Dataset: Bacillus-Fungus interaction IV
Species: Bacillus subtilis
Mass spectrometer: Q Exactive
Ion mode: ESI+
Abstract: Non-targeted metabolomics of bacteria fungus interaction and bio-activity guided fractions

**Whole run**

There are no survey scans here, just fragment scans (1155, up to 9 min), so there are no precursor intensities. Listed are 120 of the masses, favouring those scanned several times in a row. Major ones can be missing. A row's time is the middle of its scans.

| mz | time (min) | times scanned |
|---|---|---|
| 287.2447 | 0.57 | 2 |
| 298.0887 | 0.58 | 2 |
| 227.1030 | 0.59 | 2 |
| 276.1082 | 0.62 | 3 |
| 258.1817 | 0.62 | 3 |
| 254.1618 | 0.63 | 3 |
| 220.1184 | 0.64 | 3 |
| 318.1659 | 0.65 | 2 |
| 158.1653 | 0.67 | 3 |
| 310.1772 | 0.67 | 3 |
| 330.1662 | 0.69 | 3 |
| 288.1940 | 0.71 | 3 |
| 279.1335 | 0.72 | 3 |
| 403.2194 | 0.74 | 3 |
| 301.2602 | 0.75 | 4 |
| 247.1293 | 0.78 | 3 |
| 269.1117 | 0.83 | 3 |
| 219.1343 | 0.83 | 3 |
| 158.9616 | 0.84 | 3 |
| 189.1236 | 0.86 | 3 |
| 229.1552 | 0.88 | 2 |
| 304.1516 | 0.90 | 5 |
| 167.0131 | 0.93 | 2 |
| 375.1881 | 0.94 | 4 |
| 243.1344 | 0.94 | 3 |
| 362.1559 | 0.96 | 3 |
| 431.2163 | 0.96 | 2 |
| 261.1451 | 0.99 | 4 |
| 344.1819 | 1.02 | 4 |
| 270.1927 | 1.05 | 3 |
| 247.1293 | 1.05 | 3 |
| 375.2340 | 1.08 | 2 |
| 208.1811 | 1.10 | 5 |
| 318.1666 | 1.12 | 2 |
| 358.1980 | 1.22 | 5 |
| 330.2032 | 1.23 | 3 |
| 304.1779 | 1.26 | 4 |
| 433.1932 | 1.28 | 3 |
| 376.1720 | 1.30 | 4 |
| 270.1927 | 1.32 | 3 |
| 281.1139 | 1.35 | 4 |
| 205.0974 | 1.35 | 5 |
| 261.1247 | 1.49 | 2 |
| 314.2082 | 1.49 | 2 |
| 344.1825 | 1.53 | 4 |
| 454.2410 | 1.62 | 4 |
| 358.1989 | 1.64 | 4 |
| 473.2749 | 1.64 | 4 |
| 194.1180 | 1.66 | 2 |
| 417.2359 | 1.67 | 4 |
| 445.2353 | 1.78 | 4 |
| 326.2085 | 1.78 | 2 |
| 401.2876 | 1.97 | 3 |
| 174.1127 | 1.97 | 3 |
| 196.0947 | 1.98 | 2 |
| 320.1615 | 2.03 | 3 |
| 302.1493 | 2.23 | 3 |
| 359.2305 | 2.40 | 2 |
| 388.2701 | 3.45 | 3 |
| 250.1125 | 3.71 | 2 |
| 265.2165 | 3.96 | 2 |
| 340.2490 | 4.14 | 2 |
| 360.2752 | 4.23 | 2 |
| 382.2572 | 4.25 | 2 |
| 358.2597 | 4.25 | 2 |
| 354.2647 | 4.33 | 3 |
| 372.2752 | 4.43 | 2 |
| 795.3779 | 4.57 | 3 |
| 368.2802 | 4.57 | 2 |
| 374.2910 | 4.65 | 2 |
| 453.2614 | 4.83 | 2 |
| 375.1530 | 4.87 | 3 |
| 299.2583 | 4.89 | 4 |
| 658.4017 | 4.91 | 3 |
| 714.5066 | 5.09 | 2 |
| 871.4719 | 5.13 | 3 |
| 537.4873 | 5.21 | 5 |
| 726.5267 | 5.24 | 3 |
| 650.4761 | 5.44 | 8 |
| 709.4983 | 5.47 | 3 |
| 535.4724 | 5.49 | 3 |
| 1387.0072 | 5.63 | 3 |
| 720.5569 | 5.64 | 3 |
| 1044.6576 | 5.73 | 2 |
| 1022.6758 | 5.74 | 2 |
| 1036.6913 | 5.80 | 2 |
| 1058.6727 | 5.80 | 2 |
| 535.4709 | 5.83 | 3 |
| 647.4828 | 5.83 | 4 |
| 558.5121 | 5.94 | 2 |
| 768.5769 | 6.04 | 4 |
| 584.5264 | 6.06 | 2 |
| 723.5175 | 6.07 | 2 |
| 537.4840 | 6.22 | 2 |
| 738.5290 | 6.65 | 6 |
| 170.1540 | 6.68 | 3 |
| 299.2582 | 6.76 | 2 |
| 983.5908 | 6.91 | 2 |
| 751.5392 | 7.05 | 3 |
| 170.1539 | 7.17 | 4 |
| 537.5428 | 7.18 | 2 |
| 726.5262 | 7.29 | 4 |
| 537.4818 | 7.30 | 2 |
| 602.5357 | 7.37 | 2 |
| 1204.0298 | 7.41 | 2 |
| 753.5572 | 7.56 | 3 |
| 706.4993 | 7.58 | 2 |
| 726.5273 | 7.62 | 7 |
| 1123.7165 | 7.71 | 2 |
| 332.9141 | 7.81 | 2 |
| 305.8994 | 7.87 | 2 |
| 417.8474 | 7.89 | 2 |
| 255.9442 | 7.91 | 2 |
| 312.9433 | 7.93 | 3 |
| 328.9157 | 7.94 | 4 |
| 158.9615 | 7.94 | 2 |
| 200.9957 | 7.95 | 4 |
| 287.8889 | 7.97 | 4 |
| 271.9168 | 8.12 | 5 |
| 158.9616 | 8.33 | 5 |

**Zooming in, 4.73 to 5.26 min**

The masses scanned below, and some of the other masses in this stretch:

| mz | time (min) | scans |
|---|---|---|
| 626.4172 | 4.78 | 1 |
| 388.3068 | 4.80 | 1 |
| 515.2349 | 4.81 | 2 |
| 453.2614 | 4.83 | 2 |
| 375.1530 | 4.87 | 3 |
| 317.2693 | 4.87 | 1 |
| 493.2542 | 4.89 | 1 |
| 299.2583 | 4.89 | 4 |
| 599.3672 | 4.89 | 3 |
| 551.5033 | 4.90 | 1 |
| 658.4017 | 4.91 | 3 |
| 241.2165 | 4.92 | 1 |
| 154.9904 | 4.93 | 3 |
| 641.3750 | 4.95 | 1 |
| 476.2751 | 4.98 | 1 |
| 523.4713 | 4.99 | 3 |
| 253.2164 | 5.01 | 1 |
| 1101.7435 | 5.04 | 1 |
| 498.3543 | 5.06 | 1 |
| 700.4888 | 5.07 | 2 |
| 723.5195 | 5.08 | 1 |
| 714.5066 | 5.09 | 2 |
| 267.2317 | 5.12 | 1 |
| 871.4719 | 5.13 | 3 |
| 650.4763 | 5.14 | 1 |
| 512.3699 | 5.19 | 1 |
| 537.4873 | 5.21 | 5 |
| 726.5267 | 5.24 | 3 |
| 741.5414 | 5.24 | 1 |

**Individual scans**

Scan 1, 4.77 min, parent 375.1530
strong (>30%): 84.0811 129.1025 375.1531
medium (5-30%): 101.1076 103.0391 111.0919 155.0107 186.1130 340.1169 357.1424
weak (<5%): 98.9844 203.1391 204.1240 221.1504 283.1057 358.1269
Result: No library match. Formula candidates: C17H24N2NaO6+, score 0.62. The first would be C17H24N2O6 as [M+Na]+. Assuming C17H24N2NaO6+: fragment formulas: 358.1269 C17H21NNaO6+, 357.1424 C17H22N2NaO5+, 221.1504 C9H21N2O4+, 186.1130 C9H16NO3+, 129.1025 C6H13N2O+, 111.0919 C6H11N2+, 103.0391 C4H7O3+, 101.1076 C5H13N2+, 84.0811 C5H10N+.

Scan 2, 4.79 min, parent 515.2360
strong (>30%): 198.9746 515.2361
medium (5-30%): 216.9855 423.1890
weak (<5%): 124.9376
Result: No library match. Formula candidates: C22H35N4O10+, score 0.17.

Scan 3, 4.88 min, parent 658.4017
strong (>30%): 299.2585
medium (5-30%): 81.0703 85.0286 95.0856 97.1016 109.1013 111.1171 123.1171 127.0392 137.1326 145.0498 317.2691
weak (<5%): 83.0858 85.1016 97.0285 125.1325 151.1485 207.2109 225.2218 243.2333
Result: Ion formula probably C30H60NO14+.
Annotated peaks:
81.0703 = C6H9+
83.0858 = C6H11+
85.0286 = C4H5O2+
95.0856 = C7H11+
97.0285 = C5H5O2+
97.1016 = C7H13+
109.1013 = C8H13+
111.1171 = C8H15+
123.1171 = C9H15+
125.1325 = C9H17+
127.0392 = C6H7O3+
137.1326 = C10H17+
145.0498 = C6H9O4+
207.2109 = C15H27+
225.2218 = C15H29O+
299.2585 = C18H35O3+
317.2691 = C18H37O4+

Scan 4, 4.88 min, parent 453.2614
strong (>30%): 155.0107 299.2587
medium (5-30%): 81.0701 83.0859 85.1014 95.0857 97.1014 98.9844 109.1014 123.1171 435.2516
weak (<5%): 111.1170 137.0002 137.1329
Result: Ion formula probably C21H42O8P+. Class: Glycerophospholipids.
Annotated peaks:
81.0701 = C6H9+
83.0859 = C6H11+
85.1014 = C6H13+
95.0857 = C7H11+
97.1014 = C7H13+
98.9844 = H4O4P+
109.1014 = C8H13+
123.1171 = C9H15+
155.0107 = C3H8O5P+
299.2587 = C18H35O3+
435.2516 = C21H40O7P+

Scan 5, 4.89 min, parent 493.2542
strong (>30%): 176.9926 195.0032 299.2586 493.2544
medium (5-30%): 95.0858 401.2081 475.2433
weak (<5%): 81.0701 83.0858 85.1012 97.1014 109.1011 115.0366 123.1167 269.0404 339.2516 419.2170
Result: [M+Na]+ of LPG 15:0, C21H43O9P.
Annotated peaks:
95.0858 = C7H11+
109.1011 = C8H13+
176.9926 = C3H7NaO5P+
195.0032 = C3H9NaO6P+
269.0404 = C6H15NaO8P+
299.2586 = C18H35O3+
475.2433 = C21H41NaO8P+
493.2544 = C21H43NaO9P+ (precursor)

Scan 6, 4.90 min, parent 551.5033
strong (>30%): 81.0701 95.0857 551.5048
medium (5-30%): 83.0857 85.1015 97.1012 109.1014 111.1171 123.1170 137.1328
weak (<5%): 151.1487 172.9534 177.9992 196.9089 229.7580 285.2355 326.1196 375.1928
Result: Ion formula probably C35H67O4+.
Annotated peaks:
81.0701 = C6H9+
83.0857 = C6H11+
85.1015 = C6H13+
95.0857 = C7H11+
97.1012 = C7H13+
109.1014 = C8H13+
111.1171 = C8H15+
123.1170 = C9H15+
137.1328 = C10H17+
151.1487 = C11H19+
551.5048 = C35H67O4+ (precursor)

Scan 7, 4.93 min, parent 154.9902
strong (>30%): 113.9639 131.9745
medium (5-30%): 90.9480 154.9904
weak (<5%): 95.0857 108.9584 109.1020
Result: Probably not a sample metabolite as such: iron adduct ion, FeC4H7N2O+.

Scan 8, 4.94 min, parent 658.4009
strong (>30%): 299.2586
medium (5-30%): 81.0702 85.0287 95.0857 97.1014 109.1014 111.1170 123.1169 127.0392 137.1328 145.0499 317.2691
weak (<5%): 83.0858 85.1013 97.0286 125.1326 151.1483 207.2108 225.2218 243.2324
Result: Ion formula probably C30H60NO14+.
Annotated peaks:
81.0702 = C6H9+
83.0858 = C6H11+
85.0287 = C4H5O2+
95.0857 = C7H11+
97.0286 = C5H5O2+
97.1014 = C7H13+
109.1014 = C8H13+
111.1170 = C8H15+
123.1169 = C9H15+
127.0392 = C6H7O3+
137.1328 = C10H17+
145.0499 = C6H9O4+
207.2108 = C15H27+
225.2218 = C15H29O+
243.2324 = C15H31O2+
299.2586 = C18H35O3+
317.2691 = C18H37O4+

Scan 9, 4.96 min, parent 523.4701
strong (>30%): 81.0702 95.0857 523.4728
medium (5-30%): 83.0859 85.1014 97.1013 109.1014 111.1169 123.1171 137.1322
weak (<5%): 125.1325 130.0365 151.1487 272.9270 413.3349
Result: Ion formula probably C33H63O4+.
Annotated peaks:
81.0702 = C6H9+
83.0859 = C6H11+
85.1014 = C6H13+
95.0857 = C7H11+
97.1013 = C7H13+
109.1014 = C8H13+
111.1169 = C8H15+
123.1171 = C9H15+
125.1325 = C9H17+
137.1322 = C10H17+
151.1487 = C11H19+
523.4728 = C33H63O4+ (precursor)

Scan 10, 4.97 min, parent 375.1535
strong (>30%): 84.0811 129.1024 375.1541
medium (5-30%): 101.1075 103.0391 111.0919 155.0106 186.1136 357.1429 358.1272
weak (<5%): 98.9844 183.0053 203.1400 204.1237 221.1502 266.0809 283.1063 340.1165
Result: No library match. Formula candidates: C17H24N2NaO6+, score 0.75. The first would be C17H24N2O6 as [M+Na]+. Assuming C17H24N2NaO6+: assigned product ions: 358.1272 C17H21NNaO6+, 357.1429 C17H22N2NaO5+, 283.1063 C14H16N2NaO3+, 266.0809 C16H12NO3+, 204.1237 C9H18NO4+, 186.1136 C9H16NO3+, 129.1024 C6H13N2O+, 111.0919 C6H11N2+, 103.0391 C4H7O3+, 101.1075 C5H13N2+, 84.0811 C5H10N+.

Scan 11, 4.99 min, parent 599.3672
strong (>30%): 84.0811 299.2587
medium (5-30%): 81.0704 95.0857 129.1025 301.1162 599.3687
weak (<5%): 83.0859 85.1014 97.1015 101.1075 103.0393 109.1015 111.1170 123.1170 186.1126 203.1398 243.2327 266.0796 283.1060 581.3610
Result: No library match. Formula candidates: C29H51N4O9+, score 0.34. Fragments with one fitting formula: 129.1025 C6H13N2O+, 95.0857 C7H11+, 84.0811 C5H10N+, 81.0704 C6H9+. Often a marker: 84.0811 (lysine or pipecolate immonium); isomers are possible.

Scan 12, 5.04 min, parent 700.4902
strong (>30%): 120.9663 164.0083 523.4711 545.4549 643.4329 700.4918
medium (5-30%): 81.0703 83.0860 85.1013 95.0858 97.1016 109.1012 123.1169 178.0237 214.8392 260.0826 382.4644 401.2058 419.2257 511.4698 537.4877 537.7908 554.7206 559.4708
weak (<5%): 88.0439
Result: The ion is C36H72NNaO8P+. Class: Glycerophospholipids.
Annotated peaks:
81.0703 = C6H9+
83.0860 = C6H11+
85.1013 = C6H13+
95.0858 = C7H11+
97.1016 = C7H13+
109.1012 = C8H13+
123.1169 = C9H15+
164.0083 = C2H8NNaO4P+
178.0237 = C3H10NNaO4P+
401.2058 = C18H35NaO6P+
559.4708 = C34H64NaO4+
643.4329 = C33H65NaO8P+
700.4918 = C36H72NNaO8P+ (precursor)

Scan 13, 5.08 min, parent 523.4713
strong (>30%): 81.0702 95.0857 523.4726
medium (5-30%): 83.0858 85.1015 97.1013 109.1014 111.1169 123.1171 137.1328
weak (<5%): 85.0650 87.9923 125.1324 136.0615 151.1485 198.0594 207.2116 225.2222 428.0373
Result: Ion formula probably C33H63O4+.
Annotated peaks:
81.0702 = C6H9+
83.0858 = C6H11+
85.1015 = C6H13+
95.0857 = C7H11+
97.1013 = C7H13+
109.1014 = C8H13+
111.1169 = C8H15+
123.1171 = C9H15+
125.1324 = C9H17+
137.1328 = C10H17+
151.1485 = C11H19+
207.2116 = C15H27+
225.2222 = C15H29O+
523.4726 = C33H63O4+ (precursor)

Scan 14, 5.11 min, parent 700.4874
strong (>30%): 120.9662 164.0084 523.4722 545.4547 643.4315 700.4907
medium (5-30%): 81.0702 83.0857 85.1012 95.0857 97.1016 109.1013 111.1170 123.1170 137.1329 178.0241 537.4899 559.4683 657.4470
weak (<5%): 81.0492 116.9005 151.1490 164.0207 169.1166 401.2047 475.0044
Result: The ion is C36H72NNaO8P+. Class: Glycerophospholipids.
Annotated peaks:
81.0702 = C6H9+
83.0857 = C6H11+
85.1012 = C6H13+
95.0857 = C7H11+
97.1016 = C7H13+
109.1013 = C8H13+
111.1170 = C8H15+
123.1170 = C9H15+
137.1329 = C10H17+
164.0084 = C2H8NNaO4P+
178.0241 = C3H10NNaO4P+
537.4899 = C34H65O4+
545.4547 = C33H62NaO4+
559.4683 = C34H64NaO4+
643.4315 = C33H65NaO8P+
657.4470 = C34H67NaO8P+
700.4907 = C36H72NNaO8P+ (precursor)

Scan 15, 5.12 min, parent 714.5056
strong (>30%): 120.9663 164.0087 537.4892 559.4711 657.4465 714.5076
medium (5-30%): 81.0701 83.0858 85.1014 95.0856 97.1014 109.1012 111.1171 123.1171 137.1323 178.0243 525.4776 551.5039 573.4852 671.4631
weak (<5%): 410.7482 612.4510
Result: The ion is C37H74NNaO8P+. Class: Glycerophospholipids.
Annotated peaks:
81.0701 = C6H9+
83.0858 = C6H11+
85.1014 = C6H13+
95.0856 = C7H11+
97.1014 = C7H13+
109.1012 = C8H13+
111.1171 = C8H15+
123.1171 = C9H15+
137.1323 = C10H17+
164.0087 = C2H8NNaO4P+
178.0243 = C3H10NNaO4P+
537.4892 = C34H65O4+
573.4852 = C35H66NaO4+
657.4465 = C34H67NaO8P+
671.4631 = C35H69NaO8P+
714.5076 = C37H74NNaO8P+ (precursor)

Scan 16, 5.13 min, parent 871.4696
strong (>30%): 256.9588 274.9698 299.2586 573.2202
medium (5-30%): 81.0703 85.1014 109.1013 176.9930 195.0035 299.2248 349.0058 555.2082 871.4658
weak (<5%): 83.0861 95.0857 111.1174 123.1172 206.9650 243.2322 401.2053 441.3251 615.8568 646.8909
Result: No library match. Formula: undetermined. Fragments with one fitting formula: 109.1013 C8H13+, 85.1014 C6H13+, 81.0703 C6H9+.

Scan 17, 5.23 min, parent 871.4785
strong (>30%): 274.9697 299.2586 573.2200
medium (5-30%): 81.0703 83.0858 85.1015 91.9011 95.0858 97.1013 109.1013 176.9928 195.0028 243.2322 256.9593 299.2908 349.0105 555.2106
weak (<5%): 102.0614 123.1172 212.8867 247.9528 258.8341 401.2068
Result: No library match. Formula: undetermined. Fragments with one fitting formula: 109.1013 C8H13+, 97.1013 C7H13+, 95.0858 C7H11+, 85.1015 C6H13+, 83.0858 C6H11+, 81.0703 C6H9+.

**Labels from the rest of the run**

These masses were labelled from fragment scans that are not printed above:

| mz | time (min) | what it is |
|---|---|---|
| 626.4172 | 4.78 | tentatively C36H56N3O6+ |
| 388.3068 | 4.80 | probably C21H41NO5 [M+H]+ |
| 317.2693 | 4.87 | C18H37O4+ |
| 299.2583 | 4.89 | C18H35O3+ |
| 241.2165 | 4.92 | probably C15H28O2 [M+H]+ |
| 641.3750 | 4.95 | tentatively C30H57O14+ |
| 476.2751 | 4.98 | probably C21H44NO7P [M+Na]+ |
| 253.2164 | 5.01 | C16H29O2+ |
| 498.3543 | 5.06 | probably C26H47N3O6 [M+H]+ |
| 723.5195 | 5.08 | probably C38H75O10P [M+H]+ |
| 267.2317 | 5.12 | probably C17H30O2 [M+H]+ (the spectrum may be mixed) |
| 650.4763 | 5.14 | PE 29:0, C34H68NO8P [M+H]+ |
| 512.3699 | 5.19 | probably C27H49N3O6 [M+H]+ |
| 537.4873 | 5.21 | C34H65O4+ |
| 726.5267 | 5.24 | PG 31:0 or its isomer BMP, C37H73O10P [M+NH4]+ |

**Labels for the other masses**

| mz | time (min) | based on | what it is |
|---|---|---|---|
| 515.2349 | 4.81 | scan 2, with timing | probably [M+2Na-H]+ of the molecule that gives 493.2542 (LPG 15:0) |
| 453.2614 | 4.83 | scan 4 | tentatively C21H42O8P+ |
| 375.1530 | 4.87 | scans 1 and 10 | unknown |
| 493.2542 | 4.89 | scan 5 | LPG 15:0, C21H43O9P [M+Na]+ |
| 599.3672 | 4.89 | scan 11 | unknown |
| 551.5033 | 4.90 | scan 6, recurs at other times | tentatively C35H67O4+ (perhaps background, or a peak's tail) |
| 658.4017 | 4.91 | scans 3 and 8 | tentatively C30H60NO14+ |
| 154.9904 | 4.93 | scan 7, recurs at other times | probably an iron adduct ion (perhaps background, or a peak's tail) |
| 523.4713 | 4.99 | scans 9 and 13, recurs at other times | tentatively C33H63O4+ (perhaps background, or a peak's tail) |
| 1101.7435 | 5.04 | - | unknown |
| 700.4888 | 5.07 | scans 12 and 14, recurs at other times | C36H72NNaO8P+ (perhaps background, or a peak's tail) |
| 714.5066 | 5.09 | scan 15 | C37H74NNaO8P+ |
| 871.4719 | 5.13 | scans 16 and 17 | unknown |
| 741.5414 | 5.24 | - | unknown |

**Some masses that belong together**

- At 4.89 min, 2 masses probably come from one molecule, LPG 15:0 (C21H43O9P): 493.2542 [M+Na]+ and 515.2349 [M+2Na-H]+.